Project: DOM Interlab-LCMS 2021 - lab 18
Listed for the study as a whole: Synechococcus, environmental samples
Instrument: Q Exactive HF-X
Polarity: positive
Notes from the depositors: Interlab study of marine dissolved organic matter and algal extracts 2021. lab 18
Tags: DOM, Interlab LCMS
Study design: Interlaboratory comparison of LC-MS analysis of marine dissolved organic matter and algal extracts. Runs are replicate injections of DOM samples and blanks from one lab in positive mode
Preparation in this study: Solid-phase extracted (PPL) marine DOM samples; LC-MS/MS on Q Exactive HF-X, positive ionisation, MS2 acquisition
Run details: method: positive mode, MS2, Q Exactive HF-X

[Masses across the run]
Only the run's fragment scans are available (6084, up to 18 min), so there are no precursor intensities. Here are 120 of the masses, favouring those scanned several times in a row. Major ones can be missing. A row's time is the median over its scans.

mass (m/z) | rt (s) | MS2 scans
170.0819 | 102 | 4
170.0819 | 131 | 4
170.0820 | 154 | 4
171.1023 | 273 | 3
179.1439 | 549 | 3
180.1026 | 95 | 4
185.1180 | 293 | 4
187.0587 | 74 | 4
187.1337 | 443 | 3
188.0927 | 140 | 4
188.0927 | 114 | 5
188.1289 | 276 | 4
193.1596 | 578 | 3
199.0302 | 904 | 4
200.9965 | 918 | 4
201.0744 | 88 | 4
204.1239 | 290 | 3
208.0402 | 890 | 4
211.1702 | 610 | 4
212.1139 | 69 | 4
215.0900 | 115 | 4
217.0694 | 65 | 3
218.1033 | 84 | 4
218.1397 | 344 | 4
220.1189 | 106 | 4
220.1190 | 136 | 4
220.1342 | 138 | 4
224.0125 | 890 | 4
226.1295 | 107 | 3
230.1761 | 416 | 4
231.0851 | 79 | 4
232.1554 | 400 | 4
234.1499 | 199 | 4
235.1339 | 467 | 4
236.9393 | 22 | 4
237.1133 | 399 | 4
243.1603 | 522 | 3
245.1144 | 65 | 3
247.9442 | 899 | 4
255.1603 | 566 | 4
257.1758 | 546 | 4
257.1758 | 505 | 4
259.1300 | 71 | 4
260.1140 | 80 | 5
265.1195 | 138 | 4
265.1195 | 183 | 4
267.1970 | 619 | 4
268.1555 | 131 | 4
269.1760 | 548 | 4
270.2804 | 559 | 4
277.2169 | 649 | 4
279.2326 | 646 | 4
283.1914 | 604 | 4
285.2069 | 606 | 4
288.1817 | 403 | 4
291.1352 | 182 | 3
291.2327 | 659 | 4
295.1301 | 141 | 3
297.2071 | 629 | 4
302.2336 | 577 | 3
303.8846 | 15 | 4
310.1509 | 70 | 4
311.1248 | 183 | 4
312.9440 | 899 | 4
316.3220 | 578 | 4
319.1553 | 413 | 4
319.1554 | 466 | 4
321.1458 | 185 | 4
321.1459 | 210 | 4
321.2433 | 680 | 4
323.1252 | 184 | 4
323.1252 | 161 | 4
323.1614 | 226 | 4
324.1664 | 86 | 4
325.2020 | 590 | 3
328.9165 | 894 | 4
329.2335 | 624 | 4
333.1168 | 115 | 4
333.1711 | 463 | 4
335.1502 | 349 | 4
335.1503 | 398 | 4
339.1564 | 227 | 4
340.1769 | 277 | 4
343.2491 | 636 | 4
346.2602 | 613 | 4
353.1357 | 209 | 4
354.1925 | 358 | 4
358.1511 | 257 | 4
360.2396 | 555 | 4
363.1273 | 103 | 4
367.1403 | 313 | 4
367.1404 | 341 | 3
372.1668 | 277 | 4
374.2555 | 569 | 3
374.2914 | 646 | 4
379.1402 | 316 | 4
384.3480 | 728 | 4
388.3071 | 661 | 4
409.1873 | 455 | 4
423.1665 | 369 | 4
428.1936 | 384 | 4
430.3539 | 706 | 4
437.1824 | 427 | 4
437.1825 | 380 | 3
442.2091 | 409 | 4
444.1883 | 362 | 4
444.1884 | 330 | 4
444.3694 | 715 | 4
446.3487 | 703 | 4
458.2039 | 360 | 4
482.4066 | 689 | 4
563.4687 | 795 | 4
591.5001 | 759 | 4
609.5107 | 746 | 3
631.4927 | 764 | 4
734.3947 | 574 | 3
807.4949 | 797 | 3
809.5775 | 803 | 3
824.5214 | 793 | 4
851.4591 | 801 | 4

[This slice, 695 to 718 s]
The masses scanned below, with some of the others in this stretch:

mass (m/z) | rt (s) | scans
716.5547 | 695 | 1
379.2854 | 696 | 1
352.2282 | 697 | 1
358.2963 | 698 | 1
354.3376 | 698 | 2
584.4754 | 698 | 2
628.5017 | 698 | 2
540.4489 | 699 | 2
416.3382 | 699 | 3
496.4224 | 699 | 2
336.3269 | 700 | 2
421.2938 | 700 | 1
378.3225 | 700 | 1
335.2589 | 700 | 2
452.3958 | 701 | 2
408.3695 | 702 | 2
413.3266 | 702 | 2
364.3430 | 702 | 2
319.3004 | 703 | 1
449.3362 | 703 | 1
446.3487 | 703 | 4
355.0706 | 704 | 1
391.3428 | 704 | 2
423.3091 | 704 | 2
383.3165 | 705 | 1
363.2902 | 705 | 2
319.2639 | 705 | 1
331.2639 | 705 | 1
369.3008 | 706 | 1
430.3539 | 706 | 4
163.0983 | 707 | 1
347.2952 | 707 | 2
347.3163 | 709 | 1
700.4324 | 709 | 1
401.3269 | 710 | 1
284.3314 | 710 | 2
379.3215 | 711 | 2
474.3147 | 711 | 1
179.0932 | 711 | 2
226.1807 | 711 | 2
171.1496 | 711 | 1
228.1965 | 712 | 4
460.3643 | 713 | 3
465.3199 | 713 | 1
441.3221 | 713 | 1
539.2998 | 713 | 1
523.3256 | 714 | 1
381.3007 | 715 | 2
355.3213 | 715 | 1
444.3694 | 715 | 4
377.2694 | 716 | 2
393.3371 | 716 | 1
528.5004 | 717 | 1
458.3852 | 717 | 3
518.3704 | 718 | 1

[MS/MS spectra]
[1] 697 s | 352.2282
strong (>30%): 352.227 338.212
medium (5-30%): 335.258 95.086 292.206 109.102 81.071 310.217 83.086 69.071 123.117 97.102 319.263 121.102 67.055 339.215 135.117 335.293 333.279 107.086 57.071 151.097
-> Ion formula probably C23H30NO2+.
Peak formulas, by exact mass: 352.227 precursor; 338.212 C22H28NO2+; 310.217 C21H28NO+; 292.206 C21H26N+; 135.117 C10H15+; 123.117 C9H15+; 121.102 C9H13+; 109.102 C8H13+; 107.086 C8H11+; 97.102 C7H13+; 95.086 C7H11+; 83.086 C6H11+; 81.071 C6H9+; 69.071 C5H9+; 67.055 C5H7+; 57.071 C4H9+

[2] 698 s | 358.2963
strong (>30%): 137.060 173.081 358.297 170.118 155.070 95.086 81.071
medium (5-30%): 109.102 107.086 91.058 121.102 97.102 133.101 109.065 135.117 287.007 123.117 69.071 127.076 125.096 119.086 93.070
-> Ion formula probably C20H40NO4+.
Peak formulas, by exact mass: 358.297 precursor; 173.081 C8H13O4+; 170.118 C9H16NO2+; 155.070 C8H11O3+; 137.060 C8H9O2+; 135.117 C10H15+; 133.101 C10H13+; 127.076 C7H11O2+; 125.096 C8H13O+; 123.117 C9H15+; 121.102 C9H13+; 119.086 C9H11+; 109.102 C8H13+; 109.065 C7H9O+; 107.086 C8H11+; 97.102 C7H13+; 95.086 C7H11+; 93.070 C7H9+; 81.071 C6H9+; 69.071 C5H9+

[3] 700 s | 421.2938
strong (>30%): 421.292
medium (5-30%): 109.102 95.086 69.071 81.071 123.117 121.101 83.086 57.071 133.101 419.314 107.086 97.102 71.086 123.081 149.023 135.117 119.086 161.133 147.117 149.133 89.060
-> C23H42NaO5+; most likely C23H42O5 as [M+Na]+. No structure assigned. This ion alone may not settle the call.
Peak formulas, by exact mass: 421.292 precursor; 161.133 C12H17+; 149.133 C11H17+; 147.117 C11H15+; 135.117 C10H15+; 133.101 C10H13+; 123.117 C9H15+; 123.081 C8H11O+; 121.101 C9H13+; 119.086 C9H11+; 109.102 C8H13+; 107.086 C8H11+; 97.102 C7H13+; 95.086 C7H11+; 83.086 C6H11+; 81.071 C6H9+; 71.086 C5H11+; 69.071 C5H9+; 57.071 C4H9+

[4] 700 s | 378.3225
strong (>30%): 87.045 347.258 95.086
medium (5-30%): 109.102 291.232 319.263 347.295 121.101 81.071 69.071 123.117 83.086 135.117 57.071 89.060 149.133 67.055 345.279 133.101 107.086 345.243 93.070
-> Low-mass fragments fit 149.133 C11H17+, 135.117 C10H15+, 133.101 C10H13+, 123.117 C9H15+, 121.101 C9H13+, 109.102 C8H13+, 107.086 C8H11+, 95.086 C7H11+, 93.070 C7H9+, 89.060 C4H9O2+, 87.045 C4H7O2+, 83.086 C6H11+, 81.071 C6H9+, 69.071 C5H9+, 67.055 C5H7+, 57.071 C4H9+.

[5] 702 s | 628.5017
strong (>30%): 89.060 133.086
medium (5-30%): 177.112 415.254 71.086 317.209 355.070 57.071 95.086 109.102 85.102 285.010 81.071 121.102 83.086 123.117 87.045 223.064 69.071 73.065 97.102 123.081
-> C32H70NO10+; most likely C32H66O10 as [M+NH4]+. No structure assigned.
Chance of each structure for C32H66O10 [M+NH4]+: CCCCCCCCCCCCCCOCCOCCOCCOCCOCCOCCOCCOCCOCCO (50%); not listed (50%)
Peak formulas, by exact mass: 415.254 C18H39O10+; 177.112 C8H17O4+; 133.086 C6H13O3+; 123.117 C9H15+; 123.081 C8H11O+; 121.102 C9H13+; 109.102 C8H13+; 97.102 C7H13+; 95.086 C7H11+; 89.060 C4H9O2+; 87.045 C4H7O2+; 85.102 C6H13+; 83.086 C6H11+; 81.071 C6H9+; 73.065 C4H9O+; 71.086 C5H11+; 69.071 C5H9+; 57.071 C4H9+

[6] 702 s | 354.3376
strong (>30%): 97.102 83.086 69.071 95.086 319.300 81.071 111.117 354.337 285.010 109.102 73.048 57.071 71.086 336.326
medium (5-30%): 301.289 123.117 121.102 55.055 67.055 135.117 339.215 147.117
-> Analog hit: FA 22:1 amide | [M+H]+ | delta +15.9949 | +O. Likely C22H43NO2, observed as [M+H]+. The formula is firmer than the structure.
Peak formulas, by exact mass: 354.337 precursor; 319.300 C22H39O+; 135.117 C10H15+; 123.117 C9H15+; 121.102 C9H13+; 111.117 C8H15+; 109.102 C8H13+; 97.102 C7H13+; 95.086 C7H11+; 83.086 C6H11+; 81.071 C6H9+; 71.086 C5H11+; 69.071 C5H9+; 67.055 C5H7+; 57.071 C4H9+; 55.055 C4H7+

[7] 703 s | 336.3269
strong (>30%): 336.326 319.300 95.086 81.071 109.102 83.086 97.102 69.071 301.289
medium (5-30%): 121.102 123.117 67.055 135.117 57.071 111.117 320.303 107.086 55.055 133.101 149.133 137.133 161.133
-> Elutes with scan 6, and the two masses fit one molecule, C22H43NO2, as [M+H]+ there and [M+H-H2O]+ here. That would make the ion C22H42NO+.
Peak formulas, by exact mass: 336.326 precursor; 319.300 C22H39O+; 301.289 C22H37+; 161.133 C12H17+; 149.133 C11H17+; 137.133 C10H17+; 135.117 C10H15+; 133.101 C10H13+; 123.117 C9H15+; 121.102 C9H13+; 111.117 C8H15+; 109.102 C8H13+; 107.086 C8H11+; 97.102 C7H13+; 95.086 C7H11+; 83.086 C6H11+; 81.071 C6H9+; 69.071 C5H9+; 67.055 C5H7+; 57.071 C4H9+; 55.055 C4H7+

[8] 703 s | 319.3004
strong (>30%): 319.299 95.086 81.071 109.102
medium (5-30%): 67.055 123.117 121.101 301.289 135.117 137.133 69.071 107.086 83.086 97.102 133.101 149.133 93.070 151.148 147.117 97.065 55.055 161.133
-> Composition C22H39O+; not identified further.
Peak formulas, by exact mass: 319.299 precursor; 301.289 C22H37+; 161.133 C12H17+; 151.148 C11H19+; 149.133 C11H17+; 147.117 C11H15+; 137.133 C10H17+; 135.117 C10H15+; 133.101 C10H13+; 123.117 C9H15+; 121.101 C9H13+; 109.102 C8H13+; 107.086 C8H11+; 97.102 C7H13+; 97.065 C6H9O+; 95.086 C7H11+; 93.070 C7H9+; 83.086 C6H11+; 81.071 C6H9+; 69.071 C5H9+; 67.055 C5H7+; 55.055 C4H7+

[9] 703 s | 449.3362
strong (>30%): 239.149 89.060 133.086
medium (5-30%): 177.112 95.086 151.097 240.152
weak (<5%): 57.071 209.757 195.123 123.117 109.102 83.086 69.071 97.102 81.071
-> Low-mass fragments fit 95.086 C7H11+, 89.060 C4H9O2+.

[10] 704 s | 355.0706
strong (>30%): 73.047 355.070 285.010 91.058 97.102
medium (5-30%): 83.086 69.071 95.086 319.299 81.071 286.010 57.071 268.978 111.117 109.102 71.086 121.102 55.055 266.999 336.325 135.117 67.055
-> Likely siloxane background ion.

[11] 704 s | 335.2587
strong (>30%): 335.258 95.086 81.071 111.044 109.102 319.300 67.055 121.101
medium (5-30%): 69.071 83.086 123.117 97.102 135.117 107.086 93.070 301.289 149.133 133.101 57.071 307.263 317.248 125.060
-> Composition C21H35O3+; not identified further. May be an in-source fragment.
Peak formulas, by exact mass: 335.258 precursor; 317.248 C21H33O2+; 307.263 C20H35O2+; 149.133 C11H17+; 135.117 C10H15+; 133.101 C10H13+; 125.060 C7H9O2+; 123.117 C9H15+; 121.101 C9H13+; 111.044 C6H7O2+; 109.102 C8H13+; 107.086 C8H11+; 97.102 C7H13+; 95.086 C7H11+; 93.070 C7H9+; 83.086 C6H11+; 81.071 C6H9+; 69.071 C5H9+; 67.055 C5H7+; 57.071 C4H9+

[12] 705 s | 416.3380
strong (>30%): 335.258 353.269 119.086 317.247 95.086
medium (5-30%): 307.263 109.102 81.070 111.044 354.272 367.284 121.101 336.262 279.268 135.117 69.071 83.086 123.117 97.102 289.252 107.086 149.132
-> Appears at about the same time as scan 3, and together they fit one molecule, C23H42O5, as [M+Na]+ there and [M+NH4]+ here. That would make the ion C23H46NO5+.
Peak formulas, by exact mass: 367.284 C22H39O4+; 353.269 C21H37O4+; 335.258 C21H35O3+; 317.247 C21H33O2+; 307.263 C20H35O2+; 289.252 C20H33O+; 279.268 C19H35O+; 149.132 C11H17+; 135.117 C10H15+; 123.117 C9H15+; 121.101 C9H13+; 119.086 C9H11+; 111.044 C6H7O2+; 109.102 C8H13+; 107.086 C8H11+; 97.102 C7H13+; 95.086 C7H11+; 83.086 C6H11+; 81.070 C6H9+; 69.071 C5H9+

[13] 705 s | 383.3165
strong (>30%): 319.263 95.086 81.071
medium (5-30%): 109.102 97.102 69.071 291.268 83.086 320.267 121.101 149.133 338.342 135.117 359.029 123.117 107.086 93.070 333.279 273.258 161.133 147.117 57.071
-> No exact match. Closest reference: FA 18:1;O methyl ester ([M+H-H2O]+ 295.2632), shifted by +88.0524 (+C4H8O2). Ion formula C23H43O4+. The formula is firmer than the structure.
Peak formulas, by exact mass: 333.279 C22H37O2+; 161.133 C12H17+; 149.133 C11H17+; 147.117 C11H15+; 135.117 C10H15+; 123.117 C9H15+; 121.101 C9H13+; 109.102 C8H13+; 107.086 C8H11+; 97.102 C7H13+; 95.086 C7H11+; 93.070 C7H9+; 83.086 C6H11+; 81.071 C6H9+; 69.071 C5H9+; 57.071 C4H9+

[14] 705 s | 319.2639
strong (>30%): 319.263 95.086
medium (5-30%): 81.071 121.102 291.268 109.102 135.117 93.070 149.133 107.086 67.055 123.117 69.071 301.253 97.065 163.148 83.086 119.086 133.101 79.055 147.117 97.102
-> Composition C21H35O2+; not identified further. May be an in-source fragment.
Peak formulas, by exact mass: 319.263 precursor; 301.253 C21H33O+; 291.268 C20H35O+; 163.148 C12H19+; 149.133 C11H17+; 147.117 C11H15+; 135.117 C10H15+; 133.101 C10H13+; 123.117 C9H15+; 121.102 C9H13+; 119.086 C9H11+; 109.102 C8H13+; 107.086 C8H11+; 97.102 C7H13+; 97.065 C6H9O+; 95.086 C7H11+; 93.070 C7H9+; 83.086 C6H11+; 81.071 C6H9+; 79.055 C6H7+; 69.071 C5H9+; 67.055 C5H7+

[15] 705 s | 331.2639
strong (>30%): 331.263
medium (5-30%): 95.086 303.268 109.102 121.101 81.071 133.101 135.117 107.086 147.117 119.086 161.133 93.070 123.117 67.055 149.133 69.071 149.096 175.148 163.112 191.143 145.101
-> Composition C22H35O2+; not identified further.
Peak formulas, by exact mass: 331.263 precursor; 303.268 C21H35O+; 191.143 C13H19O+; 175.148 C13H19+; 163.112 C11H15O+; 161.133 C12H17+; 149.133 C11H17+; 149.096 C10H13O+; 147.117 C11H15+; 145.101 C11H13+; 135.117 C10H15+; 133.101 C10H13+; 123.117 C9H15+; 121.101 C9H13+; 119.086 C9H11+; 109.102 C8H13+; 107.086 C8H11+; 95.086 C7H11+; 93.070 C7H9+; 81.071 C6H9+; 69.071 C5H9+; 67.055 C5H7+

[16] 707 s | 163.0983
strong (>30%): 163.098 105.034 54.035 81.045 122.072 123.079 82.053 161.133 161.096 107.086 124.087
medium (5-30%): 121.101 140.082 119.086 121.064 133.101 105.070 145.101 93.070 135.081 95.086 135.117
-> Composition C8H11N4+; not identified further.
Peak formulas, by exact mass: 163.098 precursor; 124.087 C6H10N3+; 123.079 C6H9N3+•; 122.072 C6H8N3+; 121.064 C6H7N3+•; 81.045 C4H5N2+; 54.035 C3H4N+

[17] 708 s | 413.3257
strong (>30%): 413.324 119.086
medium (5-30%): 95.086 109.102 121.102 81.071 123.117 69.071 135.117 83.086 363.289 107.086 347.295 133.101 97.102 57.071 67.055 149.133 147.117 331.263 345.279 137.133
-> Tentatively 2-[2-[2-(2-tetradecoxyethoxy)ethoxy]ethoxy]ethanol, CCCCCCCCCCCCCCOCCOCCOCCOCCO or a related isomer (C22H46O5, [M+Na]+). This ion alone may not settle the call.
Peak formulas, by exact mass: 413.324 precursor; 149.133 C11H17+; 147.117 C11H15+; 137.133 C10H17+; 135.117 C10H15+; 133.101 C10H13+; 123.117 C9H15+; 121.102 C9H13+; 119.086 C9H11+; 109.102 C8H13+; 107.086 C8H11+; 97.102 C7H13+; 95.086 C7H11+; 83.086 C6H11+; 81.071 C6H9+; 69.071 C5H9+; 67.055 C5H7+; 57.071 C4H9+

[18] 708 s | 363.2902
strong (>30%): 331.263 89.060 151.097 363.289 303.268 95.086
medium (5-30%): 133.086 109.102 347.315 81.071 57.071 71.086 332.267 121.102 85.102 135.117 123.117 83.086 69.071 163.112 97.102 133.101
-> Composition C23H39O3+; not identified further.
Peak formulas, by exact mass: 363.289 precursor; 331.263 C22H35O2+; 303.268 C21H35O+; 163.112 C11H15O+; 135.117 C10H15+; 133.101 C10H13+; 123.117 C9H15+; 121.102 C9H13+; 109.102 C8H13+; 97.102 C7H13+; 95.086 C7H11+; 85.102 C6H13+; 83.086 C6H11+; 81.071 C6H9+; 71.086 C5H11+; 69.071 C5H9+; 57.071 C4H9+

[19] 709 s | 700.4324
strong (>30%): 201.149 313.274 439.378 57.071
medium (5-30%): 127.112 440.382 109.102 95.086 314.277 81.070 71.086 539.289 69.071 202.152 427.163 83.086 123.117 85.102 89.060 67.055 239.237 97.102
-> C33H66NO12S+; most likely C33H62O12S as [M+NH4]+. No structure assigned.
Peak formulas, by exact mass: 539.289 C25H47O10S+; 439.378 C27H51O4+; 427.163 C17H31O10S+; 313.274 C19H37O3+; 239.237 C16H31O+; 201.149 C11H21O3+; 127.112 C8H15O+; 123.117 C9H15+; 109.102 C8H13+; 97.102 C7H13+; 95.086 C7H11+; 89.060 C4H9O2+; 85.102 C6H13+; 83.086 C6H11+; 81.070 C6H9+; 71.086 C5H11+; 69.071 C5H9+; 67.055 C5H7+; 57.071 C4H9+

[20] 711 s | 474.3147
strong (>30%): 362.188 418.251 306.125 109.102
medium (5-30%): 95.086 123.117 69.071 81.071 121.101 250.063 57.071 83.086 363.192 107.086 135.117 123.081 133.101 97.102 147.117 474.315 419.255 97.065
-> Losses from the precursor: C4H8 to 418.251. Low-mass fragments fit 147.117 C11H15+, 135.117 C10H15+, 133.101 C10H13+, 123.117 C9H15+, 121.101 C9H13+, 109.102 C8H13+, 107.086 C8H11+, 97.102 C7H13+, 97.065 C6H9O+, 95.086 C7H11+, 83.086 C6H11+, 81.071 C6H9+, 69.071 C5H9+, 57.071 C4H9+. Candidate ion formulas, none certain: C28H45NO3P+, score 0.12.

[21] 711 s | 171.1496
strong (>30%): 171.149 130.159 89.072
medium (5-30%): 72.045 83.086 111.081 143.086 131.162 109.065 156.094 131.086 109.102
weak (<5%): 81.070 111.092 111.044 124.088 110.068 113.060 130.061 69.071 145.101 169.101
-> C9H19N2O+; most likely C9H18N2O as [M+H]+. No structure assigned.
Peak formulas, by exact mass: 171.149 precursor; 111.092 C6H11N2+; 111.081 C7H11O+; 109.102 C8H13+; 89.072 C3H9N2O+; 83.086 C6H11+; 81.070 C6H9+; 72.045 C3H6NO+; 69.071 C5H9+

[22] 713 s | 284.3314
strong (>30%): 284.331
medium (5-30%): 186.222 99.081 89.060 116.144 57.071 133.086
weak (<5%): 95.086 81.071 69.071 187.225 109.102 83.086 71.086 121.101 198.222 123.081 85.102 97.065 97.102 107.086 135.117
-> Ion formula probably C19H42N+. A better scan would help confirm this.

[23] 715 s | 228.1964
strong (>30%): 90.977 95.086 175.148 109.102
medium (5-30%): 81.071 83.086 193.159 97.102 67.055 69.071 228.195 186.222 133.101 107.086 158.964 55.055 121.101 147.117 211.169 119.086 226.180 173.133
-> Composition C13H26NO2+; not identified further.
Peak formulas, by exact mass: 228.195 precursor; 211.169 C13H23O2+; 193.159 C13H21O+; 175.148 C13H19+; 147.117 C11H15+; 133.101 C10H13+; 121.101 C9H13+; 119.086 C9H11+; 109.102 C8H13+; 107.086 C8H11+; 97.102 C7H13+; 95.086 C7H11+; 83.086 C6H11+; 81.071 C6H9+; 69.071 C5H9+; 67.055 C5H7+; 55.055 C4H7+

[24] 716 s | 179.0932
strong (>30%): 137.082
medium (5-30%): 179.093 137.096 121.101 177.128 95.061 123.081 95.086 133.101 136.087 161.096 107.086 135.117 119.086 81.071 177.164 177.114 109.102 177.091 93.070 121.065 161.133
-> Ion formula probably C8H11N4O+.
Peak formulas, by exact mass: 179.093 precursor; 137.096 C7H11N3+•; 137.082 C6H9N4+; 136.087 C7H10N3+; 95.061 C5H7N2+; 81.071 C6H9+

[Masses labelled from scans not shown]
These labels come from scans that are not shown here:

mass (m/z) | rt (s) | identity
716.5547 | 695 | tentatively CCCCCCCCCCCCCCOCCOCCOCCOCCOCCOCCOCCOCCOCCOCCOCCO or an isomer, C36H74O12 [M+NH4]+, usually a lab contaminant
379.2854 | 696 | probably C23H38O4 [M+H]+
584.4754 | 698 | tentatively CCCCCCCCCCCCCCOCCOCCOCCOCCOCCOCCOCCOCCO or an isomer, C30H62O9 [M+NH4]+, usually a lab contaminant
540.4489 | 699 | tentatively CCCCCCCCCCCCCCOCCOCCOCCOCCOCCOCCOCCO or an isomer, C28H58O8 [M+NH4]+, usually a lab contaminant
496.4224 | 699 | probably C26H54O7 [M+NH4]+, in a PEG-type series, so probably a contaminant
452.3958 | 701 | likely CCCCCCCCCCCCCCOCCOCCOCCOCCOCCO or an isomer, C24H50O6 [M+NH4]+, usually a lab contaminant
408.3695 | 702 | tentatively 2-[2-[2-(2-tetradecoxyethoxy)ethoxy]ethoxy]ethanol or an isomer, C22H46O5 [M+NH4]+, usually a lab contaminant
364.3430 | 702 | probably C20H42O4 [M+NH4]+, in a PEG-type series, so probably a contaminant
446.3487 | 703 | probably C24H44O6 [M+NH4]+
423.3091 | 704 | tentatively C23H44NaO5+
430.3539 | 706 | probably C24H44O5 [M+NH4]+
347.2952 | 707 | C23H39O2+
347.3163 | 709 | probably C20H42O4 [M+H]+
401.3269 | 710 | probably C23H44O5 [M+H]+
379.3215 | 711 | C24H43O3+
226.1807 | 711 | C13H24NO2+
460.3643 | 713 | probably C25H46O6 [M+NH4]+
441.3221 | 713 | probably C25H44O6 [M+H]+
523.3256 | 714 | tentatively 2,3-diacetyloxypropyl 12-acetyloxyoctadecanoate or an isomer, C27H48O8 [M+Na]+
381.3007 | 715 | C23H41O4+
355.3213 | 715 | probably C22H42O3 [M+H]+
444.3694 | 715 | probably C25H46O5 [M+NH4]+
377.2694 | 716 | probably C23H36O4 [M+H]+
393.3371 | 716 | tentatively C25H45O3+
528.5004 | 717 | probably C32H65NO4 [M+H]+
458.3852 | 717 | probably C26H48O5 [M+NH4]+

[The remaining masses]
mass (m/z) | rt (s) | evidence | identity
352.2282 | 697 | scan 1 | tentatively C23H30NO2+
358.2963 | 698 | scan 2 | tentatively C20H40NO4+
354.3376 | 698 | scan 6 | probably C22H43NO2 [M+H]+
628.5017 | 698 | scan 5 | probably C32H66O10 [M+NH4]+, in a PEG-type series, so probably a contaminant
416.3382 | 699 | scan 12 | probably C23H42O5 [M+NH4]+
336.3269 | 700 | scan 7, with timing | probably [M+H-H2O]+ of the molecule that gives 354.3376 (C22H43NO2)
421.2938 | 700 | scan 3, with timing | probably [M+Na]+ of the molecule that gives 416.3382 (C23H42O5)
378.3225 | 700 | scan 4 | unknown
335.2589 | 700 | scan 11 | probably C21H35O3+
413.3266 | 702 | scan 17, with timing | tentatively 2-[2-[2-(2-tetradecoxyethoxy)ethoxy]ethoxy]ethanol or an isomer, C22H46O5 [M+Na]+, usually a lab contaminant, though it may just be [M+H]+ of the molecule that gives 430.3539 (C24H44O5)
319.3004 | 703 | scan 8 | C22H39O+
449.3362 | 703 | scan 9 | unknown
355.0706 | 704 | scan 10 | probably a siloxane background ion
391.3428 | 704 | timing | probably [M+H]+ of the molecule that gives 408.3695 (C22H46O5), usually a lab contaminant
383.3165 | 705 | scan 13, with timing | probably [M+H-H2O]+ of the molecule that gives 401.3269 (C23H44O5)
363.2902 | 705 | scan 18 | C23H39O3+
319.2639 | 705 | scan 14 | C21H35O2+
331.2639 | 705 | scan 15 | C22H35O2+
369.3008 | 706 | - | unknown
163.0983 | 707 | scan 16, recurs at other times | C8H11N4+ (perhaps background, or a peak's tail)
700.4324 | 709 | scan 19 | probably C33H62O12S [M+NH4]+
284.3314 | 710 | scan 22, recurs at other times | tentatively C19H42N+ (perhaps background, or a peak's tail)
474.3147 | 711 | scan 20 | unknown
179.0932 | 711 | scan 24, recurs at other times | tentatively C8H11N4O+ (perhaps background, or a peak's tail)
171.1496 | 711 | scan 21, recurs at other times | probably C9H18N2O [M+H]+ (perhaps background, or a peak's tail)
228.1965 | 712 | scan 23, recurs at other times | C13H26NO2+ (perhaps background, or a peak's tail)
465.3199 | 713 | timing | probably [M+Na]+ of the molecule that gives 460.3643 (C25H46O6)
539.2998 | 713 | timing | probably [M+K]+ of the molecule that gives 523.3256 (C27H48O8)
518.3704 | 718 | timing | probably [M+NH4]+ of the molecule that gives 523.3256 (C27H48O8)

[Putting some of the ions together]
- At 698 s, 2 masses probably come from one molecule, C22H43NO2: 354.3376 [M+H]+ and 336.3269 [M+H-H2O]+.
- At 699 s, 2 masses probably come from one molecule, C23H42O5: 416.3382 [M+NH4]+ and 421.2938 [M+Na]+.
- At 702 s, 2 masses probably come from one molecule, tentatively 2-[2-[2-(2-tetradecoxyethoxy)ethoxy]ethoxy]ethanol or an isomer (C22H46O5), usually a lab contaminant: 408.3695 [M+NH4]+ and 391.3428 [M+H]+.
- At 710 s, 2 masses probably come from one molecule, C23H44O5: 401.3269 [M+H]+ and 383.3165 [M+H-H2O]+.
- At 713 s, 2 masses probably come from one molecule, C25H46O6: 460.3643 [M+NH4]+ and 465.3199 [M+Na]+.
- At 714 s, 3 masses probably come from one molecule, tentatively 2,3-diacetyloxypropyl 12-acetyloxyoctadecanoate or an isomer (C27H48O8): 523.3256 [M+Na]+, 518.3704 [M+NH4]+ and 539.2998 [M+K]+.